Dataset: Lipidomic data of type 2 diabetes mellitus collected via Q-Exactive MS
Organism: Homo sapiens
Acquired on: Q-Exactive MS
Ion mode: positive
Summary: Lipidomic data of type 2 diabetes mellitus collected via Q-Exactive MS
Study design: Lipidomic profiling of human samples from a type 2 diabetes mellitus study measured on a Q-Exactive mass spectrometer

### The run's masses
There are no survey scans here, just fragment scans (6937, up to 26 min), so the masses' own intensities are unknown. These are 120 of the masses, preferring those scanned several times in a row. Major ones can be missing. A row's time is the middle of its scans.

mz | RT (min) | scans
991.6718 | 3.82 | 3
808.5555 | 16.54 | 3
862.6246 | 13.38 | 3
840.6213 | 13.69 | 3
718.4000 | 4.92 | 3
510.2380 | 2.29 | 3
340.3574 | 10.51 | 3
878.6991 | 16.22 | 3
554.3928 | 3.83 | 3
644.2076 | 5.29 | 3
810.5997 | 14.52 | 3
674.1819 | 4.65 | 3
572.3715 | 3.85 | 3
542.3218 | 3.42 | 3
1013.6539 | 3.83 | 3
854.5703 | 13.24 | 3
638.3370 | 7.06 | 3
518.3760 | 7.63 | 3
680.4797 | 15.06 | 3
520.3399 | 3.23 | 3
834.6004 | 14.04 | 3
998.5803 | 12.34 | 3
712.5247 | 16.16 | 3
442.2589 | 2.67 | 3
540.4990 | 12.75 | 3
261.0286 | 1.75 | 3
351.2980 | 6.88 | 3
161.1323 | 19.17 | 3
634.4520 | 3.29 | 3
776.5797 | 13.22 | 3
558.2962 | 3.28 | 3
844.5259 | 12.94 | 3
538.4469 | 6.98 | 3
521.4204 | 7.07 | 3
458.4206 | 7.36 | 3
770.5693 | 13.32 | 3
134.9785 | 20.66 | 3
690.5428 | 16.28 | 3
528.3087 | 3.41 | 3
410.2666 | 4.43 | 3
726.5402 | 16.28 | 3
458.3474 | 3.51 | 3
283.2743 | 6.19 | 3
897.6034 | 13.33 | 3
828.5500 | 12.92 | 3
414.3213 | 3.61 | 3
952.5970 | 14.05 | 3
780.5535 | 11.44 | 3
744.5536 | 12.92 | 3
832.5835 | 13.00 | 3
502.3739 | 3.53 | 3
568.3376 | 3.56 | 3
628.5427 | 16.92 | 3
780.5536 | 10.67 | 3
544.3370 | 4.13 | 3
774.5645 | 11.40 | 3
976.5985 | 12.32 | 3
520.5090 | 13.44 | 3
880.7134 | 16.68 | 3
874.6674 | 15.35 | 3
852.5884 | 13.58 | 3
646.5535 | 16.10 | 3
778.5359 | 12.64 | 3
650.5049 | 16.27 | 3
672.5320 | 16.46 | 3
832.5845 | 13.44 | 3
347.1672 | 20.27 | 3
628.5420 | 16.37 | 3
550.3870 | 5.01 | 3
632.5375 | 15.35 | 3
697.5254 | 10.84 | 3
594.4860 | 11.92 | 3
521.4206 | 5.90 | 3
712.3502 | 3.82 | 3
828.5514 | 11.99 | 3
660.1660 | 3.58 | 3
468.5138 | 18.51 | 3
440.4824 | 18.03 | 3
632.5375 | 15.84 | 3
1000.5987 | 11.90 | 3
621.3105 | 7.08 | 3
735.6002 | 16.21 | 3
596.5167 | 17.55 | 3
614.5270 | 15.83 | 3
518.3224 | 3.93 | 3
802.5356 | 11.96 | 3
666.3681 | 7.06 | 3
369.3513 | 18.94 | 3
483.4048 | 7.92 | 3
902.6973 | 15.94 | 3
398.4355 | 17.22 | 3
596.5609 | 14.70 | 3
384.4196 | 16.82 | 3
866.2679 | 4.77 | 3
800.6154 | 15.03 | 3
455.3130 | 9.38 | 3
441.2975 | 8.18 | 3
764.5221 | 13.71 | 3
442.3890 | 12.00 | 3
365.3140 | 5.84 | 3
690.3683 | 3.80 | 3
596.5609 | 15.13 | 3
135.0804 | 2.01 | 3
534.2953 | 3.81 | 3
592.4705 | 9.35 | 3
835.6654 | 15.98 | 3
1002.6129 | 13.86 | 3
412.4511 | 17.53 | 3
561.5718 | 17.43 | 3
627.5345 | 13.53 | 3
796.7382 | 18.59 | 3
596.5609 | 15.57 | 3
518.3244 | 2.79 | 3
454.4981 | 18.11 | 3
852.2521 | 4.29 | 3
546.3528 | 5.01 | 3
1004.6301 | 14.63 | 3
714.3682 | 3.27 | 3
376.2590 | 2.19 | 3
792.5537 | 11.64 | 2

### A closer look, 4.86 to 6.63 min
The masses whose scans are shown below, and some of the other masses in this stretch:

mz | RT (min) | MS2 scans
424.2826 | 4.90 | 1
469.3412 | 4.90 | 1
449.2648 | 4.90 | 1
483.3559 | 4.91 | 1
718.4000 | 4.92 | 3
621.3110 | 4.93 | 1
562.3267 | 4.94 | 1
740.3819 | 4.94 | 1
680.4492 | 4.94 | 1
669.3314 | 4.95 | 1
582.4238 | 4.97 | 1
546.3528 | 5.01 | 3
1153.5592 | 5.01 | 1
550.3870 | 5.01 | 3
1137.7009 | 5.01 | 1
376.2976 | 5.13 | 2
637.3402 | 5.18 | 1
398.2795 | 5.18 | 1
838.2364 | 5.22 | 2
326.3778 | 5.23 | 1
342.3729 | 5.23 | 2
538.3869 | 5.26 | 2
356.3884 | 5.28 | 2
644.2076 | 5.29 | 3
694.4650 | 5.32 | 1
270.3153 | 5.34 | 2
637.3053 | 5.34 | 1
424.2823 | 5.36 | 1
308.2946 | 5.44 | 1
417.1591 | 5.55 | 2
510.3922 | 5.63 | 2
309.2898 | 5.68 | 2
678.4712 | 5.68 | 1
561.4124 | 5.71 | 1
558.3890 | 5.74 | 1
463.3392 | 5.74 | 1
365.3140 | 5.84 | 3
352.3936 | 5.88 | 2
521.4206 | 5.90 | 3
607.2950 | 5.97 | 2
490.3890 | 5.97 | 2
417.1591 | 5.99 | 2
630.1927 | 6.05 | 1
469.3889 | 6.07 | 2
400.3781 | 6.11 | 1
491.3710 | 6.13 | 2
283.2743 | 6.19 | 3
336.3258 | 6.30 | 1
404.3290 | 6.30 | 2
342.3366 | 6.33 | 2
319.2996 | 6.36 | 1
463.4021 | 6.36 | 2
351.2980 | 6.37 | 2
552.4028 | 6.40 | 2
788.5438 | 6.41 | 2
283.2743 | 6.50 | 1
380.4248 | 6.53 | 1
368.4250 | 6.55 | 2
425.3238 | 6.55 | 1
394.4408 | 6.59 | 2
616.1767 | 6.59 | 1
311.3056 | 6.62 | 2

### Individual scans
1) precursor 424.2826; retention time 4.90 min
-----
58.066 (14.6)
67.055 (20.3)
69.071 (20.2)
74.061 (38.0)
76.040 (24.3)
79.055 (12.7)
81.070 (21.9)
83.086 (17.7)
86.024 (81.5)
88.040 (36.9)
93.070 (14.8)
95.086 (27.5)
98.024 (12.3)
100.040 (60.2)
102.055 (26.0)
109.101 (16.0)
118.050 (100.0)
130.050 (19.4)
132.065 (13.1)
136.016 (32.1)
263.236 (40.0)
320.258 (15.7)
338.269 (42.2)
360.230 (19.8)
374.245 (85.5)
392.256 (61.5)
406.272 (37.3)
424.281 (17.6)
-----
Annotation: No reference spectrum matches. Tentative formulas, best first: C20H43NO6P+ 0.86. If right, neutral C20H42NO6P, [M+H]+. Low-mass fragments fit 118.050 C4H8NO3+, 100.040 C4H6NO2+, 88.040 C3H6NO2+, 86.024 C3H4NO2+, 74.061 C3H8NO+.

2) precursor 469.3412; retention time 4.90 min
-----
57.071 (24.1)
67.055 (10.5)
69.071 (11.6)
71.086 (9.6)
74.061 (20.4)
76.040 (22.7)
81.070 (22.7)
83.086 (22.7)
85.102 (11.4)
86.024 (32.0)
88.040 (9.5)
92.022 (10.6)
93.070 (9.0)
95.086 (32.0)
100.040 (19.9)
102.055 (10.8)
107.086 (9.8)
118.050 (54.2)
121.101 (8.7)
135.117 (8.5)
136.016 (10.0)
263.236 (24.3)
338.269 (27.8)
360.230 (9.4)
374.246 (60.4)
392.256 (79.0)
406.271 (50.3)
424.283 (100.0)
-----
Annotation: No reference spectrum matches. No confident formula. Low-mass fragments fit 118.050 C4H8NO3+, 95.086 C7H11+, 86.024 C3H4NO2+, 83.086 C6H11+, 57.071 C4H9+.

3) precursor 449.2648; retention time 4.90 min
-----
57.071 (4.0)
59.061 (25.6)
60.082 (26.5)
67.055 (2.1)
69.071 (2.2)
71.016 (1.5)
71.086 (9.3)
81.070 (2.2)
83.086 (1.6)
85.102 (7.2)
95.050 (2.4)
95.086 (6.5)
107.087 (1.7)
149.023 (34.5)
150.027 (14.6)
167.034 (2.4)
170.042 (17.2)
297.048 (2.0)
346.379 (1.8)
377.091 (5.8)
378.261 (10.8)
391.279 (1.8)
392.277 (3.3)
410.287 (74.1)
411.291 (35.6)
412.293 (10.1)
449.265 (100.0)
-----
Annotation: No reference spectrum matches. No confident formula. Low-mass fragments fit 149.023 C8H5O3+, 95.086 C7H11+, 85.102 C6H13+, 71.086 C5H11+. Possible markers: 149.023 (phthalate).

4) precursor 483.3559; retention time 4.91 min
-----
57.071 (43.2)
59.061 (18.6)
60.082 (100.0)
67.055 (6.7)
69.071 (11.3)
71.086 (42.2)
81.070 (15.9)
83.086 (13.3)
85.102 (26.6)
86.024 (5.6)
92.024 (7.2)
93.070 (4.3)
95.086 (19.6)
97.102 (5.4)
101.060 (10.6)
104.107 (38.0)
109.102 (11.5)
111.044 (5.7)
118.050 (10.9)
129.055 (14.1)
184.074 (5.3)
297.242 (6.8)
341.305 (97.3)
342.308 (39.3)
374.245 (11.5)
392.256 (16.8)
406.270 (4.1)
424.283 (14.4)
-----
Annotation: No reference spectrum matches. No confident formula. Low-mass fragments fit 104.107 C5H14NO+, 95.086 C7H11+, 85.102 C6H13+, 71.086 C5H11+, 59.061 C2H7N2+. Possible markers: 104.107 (choline).

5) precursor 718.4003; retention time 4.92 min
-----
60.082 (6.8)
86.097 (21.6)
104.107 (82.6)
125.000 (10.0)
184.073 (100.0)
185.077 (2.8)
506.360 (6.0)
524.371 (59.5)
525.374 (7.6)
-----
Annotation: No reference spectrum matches. No confident formula. Low-mass fragments fit 104.107 C5H14NO+, 86.097 C5H12N+. Possible markers: 104.107 (choline).

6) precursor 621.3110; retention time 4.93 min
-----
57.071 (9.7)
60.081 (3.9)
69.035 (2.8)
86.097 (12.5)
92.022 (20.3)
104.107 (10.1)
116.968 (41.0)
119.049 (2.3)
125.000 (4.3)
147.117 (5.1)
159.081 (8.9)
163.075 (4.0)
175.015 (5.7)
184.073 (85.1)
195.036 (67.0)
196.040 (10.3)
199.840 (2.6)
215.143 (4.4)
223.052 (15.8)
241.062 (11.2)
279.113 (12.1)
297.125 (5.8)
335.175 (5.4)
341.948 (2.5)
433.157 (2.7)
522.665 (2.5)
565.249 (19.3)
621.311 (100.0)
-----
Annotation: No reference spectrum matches. No confident formula. Neutral losses: C4H8 to 565.249. Low-mass fragments fit 159.081 C11H11O+, 147.117 C11H15+, 104.107 C5H14NO+, 86.097 C5H12N+, 57.071 C4H9+.

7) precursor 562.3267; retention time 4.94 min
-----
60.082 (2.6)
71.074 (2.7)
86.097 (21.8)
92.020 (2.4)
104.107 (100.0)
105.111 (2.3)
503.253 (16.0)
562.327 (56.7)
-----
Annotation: Tentatively the lipid LPC 18:0 (C26H54NO7P, [M+K]+).

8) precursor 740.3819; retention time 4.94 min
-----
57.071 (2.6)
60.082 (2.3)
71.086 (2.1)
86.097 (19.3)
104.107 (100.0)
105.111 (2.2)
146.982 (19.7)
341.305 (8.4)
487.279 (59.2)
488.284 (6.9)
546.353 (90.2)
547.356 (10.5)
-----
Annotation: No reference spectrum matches. No confident formula. Low-mass fragments fit 104.107 C5H14NO+, 86.097 C5H12N+. Possible markers: 104.107 (choline).

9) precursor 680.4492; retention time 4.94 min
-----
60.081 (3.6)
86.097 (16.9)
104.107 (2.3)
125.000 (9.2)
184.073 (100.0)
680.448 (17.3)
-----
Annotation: Ion formula C34H67NO10P+; adduct and structure open. Class: Glycerophospholipids.

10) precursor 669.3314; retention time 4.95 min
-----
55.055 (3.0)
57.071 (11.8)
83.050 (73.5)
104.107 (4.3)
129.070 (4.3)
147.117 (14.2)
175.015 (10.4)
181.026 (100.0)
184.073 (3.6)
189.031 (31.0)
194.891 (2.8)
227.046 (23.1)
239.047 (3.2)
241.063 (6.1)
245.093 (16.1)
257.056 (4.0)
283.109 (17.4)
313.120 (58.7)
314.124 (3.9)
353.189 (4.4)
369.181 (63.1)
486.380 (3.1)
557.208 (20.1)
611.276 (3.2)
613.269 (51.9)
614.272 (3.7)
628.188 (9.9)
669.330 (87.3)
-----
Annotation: Ion C34H55O9P2+, likely [M+H]+ of C34H54O9P2; structure open.
Structure candidates for C34H54O9P2 [M+H]+, most likely first: COP(=O)(OCC1(CO)COP(=O)(Oc2ccc(C(C)(C)C)cc2C(C)(C)C)OC1)Oc1ccc(C(C)(C)C)cc1C(C)(C)C (in silico), p=19% | other, p=81%

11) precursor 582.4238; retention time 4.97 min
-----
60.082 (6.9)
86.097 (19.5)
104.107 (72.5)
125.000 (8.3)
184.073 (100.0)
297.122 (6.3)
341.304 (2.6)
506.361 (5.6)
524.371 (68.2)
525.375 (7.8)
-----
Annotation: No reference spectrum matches. No confident formula. Low-mass fragments fit 104.107 C5H14NO+, 86.097 C5H12N+. Possible markers: 104.107 (choline).

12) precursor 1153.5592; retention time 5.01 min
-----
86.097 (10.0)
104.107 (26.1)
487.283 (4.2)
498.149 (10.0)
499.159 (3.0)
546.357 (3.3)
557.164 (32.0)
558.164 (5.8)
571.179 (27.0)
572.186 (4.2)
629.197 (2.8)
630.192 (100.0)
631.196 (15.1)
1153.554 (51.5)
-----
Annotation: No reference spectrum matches. No confident formula. Low-mass fragments fit 104.107 C5H14NO+, 86.097 C5H12N+. Possible markers: 104.107 (choline).

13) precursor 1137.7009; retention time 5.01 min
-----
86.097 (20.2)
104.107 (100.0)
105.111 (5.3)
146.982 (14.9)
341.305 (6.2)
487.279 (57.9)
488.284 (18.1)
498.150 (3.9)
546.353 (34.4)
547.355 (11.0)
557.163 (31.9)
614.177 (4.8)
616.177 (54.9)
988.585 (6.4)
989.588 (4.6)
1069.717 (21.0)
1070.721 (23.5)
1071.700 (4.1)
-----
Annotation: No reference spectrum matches. No confident formula. Low-mass fragments fit 104.107 C5H14NO+, 86.097 C5H12N+. Possible markers: 104.107 (choline), 86.097 (leucine or isoleucine immonium).

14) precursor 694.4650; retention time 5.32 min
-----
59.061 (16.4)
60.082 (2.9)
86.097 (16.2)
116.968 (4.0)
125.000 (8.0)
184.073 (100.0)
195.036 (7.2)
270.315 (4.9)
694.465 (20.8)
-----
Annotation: [M]+ of PC 27:1;O2, C35H69NO10P.

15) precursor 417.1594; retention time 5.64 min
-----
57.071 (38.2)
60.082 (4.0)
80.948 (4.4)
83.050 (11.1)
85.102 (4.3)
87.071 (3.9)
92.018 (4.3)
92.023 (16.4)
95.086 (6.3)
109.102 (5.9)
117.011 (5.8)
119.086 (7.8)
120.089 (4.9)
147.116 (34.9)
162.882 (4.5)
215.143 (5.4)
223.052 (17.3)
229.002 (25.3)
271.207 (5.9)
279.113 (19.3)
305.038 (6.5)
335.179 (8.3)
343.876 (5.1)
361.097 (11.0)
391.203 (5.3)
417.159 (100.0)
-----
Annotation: [M+H]+ of C19H30O6P2; a weak lead is CC(C)(C)c1ccc(OP2OCC3(COP(O)OC3)CO2)c(C(C)(C)C)c1 or something close to it.
Structure candidates for C19H30O6P2 [M+H]+, most likely first: CC(C)(C)c1ccc(OP2OCC3(COP(O)OC3)CO2)c(C(C)(C)C)c1, p=39% | other, p=61%

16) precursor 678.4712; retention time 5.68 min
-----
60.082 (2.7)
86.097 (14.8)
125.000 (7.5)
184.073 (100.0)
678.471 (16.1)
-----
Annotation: Ion formula C35H69NO9P+; adduct and structure open. Class: Glycerophospholipids.

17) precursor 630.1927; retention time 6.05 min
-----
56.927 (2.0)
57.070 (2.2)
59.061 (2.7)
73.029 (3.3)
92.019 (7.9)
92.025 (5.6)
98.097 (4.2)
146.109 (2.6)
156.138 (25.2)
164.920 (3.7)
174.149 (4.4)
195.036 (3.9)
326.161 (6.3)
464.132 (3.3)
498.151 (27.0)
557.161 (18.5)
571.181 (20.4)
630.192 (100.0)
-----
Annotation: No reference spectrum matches. No confident formula. Neutral losses: C5H8O4 to 498.151. Low-mass fragments fit 156.138 C9H18NO+, 98.097 C6H12N+, 92.025 C4H2N3+, 73.029 C3H5O2+, 59.061 C2H7N2+.

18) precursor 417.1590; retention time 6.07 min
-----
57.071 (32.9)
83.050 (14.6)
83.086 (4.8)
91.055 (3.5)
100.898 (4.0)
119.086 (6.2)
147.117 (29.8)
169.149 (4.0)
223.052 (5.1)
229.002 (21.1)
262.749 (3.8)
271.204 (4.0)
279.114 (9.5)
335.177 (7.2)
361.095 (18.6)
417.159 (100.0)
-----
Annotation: [M+H]+ of C19H30O6P2; a weak lead is CC(C)(C)c1ccc(OP2OCC3(COP(O)OC3)CO2)c(C(C)(C)C)c1 or something close to it.
Structure candidates for C19H30O6P2 [M+H]+, most likely first: CC(C)(C)c1ccc(OP2OCC3(COP(O)OC3)CO2)c(C(C)(C)C)c1, p=39% | other, p=61%

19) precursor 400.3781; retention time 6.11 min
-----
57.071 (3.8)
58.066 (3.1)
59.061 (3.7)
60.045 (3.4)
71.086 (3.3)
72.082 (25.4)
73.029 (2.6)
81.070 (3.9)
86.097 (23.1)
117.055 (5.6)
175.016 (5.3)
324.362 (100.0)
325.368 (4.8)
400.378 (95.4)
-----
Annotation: Ion C24H50NO3+, likely [M+H]+ of C24H49NO3; structure open.

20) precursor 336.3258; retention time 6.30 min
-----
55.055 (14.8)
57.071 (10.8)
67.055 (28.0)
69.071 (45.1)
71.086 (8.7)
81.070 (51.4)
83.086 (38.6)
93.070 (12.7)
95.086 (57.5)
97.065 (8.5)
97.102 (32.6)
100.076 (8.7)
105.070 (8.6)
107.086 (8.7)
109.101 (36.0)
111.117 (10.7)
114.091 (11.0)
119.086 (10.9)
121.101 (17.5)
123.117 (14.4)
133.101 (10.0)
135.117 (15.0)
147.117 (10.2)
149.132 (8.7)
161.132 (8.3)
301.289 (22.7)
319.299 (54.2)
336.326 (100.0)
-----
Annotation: Tentatively the lipid FA 22:2 amide (C22H41NO, [M+H]+).

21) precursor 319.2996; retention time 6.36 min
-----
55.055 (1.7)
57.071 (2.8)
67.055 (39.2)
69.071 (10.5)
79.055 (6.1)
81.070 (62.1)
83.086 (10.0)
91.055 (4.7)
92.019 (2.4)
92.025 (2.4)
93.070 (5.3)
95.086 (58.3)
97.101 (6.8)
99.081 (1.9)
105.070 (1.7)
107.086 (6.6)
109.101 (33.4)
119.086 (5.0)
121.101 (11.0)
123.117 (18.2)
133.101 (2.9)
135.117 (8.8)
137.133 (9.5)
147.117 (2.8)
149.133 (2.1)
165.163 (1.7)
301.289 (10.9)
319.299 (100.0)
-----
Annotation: Comes out with scan 20, and the two masses fit one molecule, C22H41NO, as [M+H]+ there and [M+H-NH3]+ here. The ion is then C22H39O+.

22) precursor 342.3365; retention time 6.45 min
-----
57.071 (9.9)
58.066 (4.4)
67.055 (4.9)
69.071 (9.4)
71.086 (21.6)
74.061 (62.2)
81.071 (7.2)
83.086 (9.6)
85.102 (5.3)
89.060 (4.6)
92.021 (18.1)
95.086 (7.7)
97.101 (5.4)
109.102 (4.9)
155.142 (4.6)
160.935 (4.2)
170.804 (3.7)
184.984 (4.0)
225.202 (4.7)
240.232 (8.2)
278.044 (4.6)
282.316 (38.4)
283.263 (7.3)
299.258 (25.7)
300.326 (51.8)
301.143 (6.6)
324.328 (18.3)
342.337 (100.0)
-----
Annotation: Ion formula C21H44NO2+; adduct and structure open.

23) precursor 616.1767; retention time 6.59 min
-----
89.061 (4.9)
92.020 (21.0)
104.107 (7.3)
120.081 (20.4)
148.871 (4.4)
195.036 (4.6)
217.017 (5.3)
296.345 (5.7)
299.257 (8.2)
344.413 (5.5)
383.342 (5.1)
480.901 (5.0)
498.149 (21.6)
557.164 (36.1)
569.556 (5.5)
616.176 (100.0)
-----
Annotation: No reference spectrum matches. No confident formula. Low-mass fragments fit 120.081 C8H10N+, 104.107 C5H14NO+. Possible markers: 120.081 (phenylalanine immonium), 104.107 (choline).

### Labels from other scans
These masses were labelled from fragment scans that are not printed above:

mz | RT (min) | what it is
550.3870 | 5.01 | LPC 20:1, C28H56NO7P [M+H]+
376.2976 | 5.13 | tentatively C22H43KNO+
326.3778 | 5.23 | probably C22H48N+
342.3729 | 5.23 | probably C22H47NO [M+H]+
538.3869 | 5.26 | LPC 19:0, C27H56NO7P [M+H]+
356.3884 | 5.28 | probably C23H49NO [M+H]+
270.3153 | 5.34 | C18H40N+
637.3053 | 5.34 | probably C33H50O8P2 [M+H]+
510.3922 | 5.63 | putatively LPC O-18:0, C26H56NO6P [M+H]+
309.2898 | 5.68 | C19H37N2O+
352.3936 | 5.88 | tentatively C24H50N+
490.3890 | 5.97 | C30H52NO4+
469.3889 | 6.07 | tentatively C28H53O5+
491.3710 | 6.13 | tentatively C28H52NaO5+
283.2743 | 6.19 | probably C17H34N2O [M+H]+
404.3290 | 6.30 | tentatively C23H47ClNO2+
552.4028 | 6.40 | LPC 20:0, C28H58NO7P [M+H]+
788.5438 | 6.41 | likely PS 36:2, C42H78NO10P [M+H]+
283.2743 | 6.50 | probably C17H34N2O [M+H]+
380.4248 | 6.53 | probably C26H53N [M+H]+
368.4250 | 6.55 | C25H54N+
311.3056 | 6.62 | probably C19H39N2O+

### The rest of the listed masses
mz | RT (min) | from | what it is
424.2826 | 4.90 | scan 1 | no label
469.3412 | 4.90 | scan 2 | no label
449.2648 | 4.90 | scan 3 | no label
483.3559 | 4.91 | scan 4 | no label
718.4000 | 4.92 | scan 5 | no label
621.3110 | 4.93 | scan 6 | no label
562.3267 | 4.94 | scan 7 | tentatively LPC 18:0, C26H54NO7P [M+K]+
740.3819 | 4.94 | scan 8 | no label
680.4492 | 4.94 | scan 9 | C34H67NO10P+
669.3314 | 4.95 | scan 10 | probably C34H54O9P2 [M+H]+
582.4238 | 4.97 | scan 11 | no label
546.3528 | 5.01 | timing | probably [M+Na]+ of the molecule that gives 562.3267 (tentatively LPC 18:0)
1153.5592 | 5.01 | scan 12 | no label
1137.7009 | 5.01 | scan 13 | no label
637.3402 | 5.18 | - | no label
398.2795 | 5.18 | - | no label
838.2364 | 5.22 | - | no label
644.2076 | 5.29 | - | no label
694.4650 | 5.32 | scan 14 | PC 27:1;O2, C35H69NO10P [M]+
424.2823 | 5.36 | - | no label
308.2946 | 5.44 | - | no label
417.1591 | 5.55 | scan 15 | tentatively CC(C)(C)c1ccc(OP2OCC3(COP(O)OC3)CO2)c(C(C)(C)C)c1 or an isomer, C19H30O6P2 [M+H]+, usually a lab contaminant
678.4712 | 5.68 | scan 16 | C35H69NO9P+
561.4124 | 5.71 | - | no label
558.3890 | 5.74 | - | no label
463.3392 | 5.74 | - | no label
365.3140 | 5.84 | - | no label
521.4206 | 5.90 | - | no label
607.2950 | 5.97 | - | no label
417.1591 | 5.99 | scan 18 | tentatively CC(C)(C)c1ccc(OP2OCC3(COP(O)OC3)CO2)c(C(C)(C)C)c1 or an isomer, C19H30O6P2 [M+H]+, usually a lab contaminant
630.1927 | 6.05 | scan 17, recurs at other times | no label (perhaps background, or a peak's tail)
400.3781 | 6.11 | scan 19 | probably C24H49NO3 [M+H]+
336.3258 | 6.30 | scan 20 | tentatively FA 22:2 amide, C22H41NO [M+H]+, usually a lab contaminant
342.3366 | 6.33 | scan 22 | C21H44NO2+
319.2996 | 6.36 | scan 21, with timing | probably [M+H-NH3]+ of the molecule that gives 336.3258 (tentatively FA 22:2 amide), usually a lab contaminant
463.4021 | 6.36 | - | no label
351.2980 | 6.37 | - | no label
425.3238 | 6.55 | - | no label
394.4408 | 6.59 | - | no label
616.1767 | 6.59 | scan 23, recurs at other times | no label (perhaps background, or a peak's tail)

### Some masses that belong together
- At 4.94 min, 2 masses probably come from one molecule, tentatively LPC 18:0 (C26H54NO7P): 562.3267 [M+K]+ and 546.3528 [M+Na]+.
- At 6.30 min, 2 masses probably come from one molecule, tentatively FA 22:2 amide (C22H41NO), usually a lab contaminant: 336.3258 [M+H]+ and 319.2996 [M+H-NH3]+.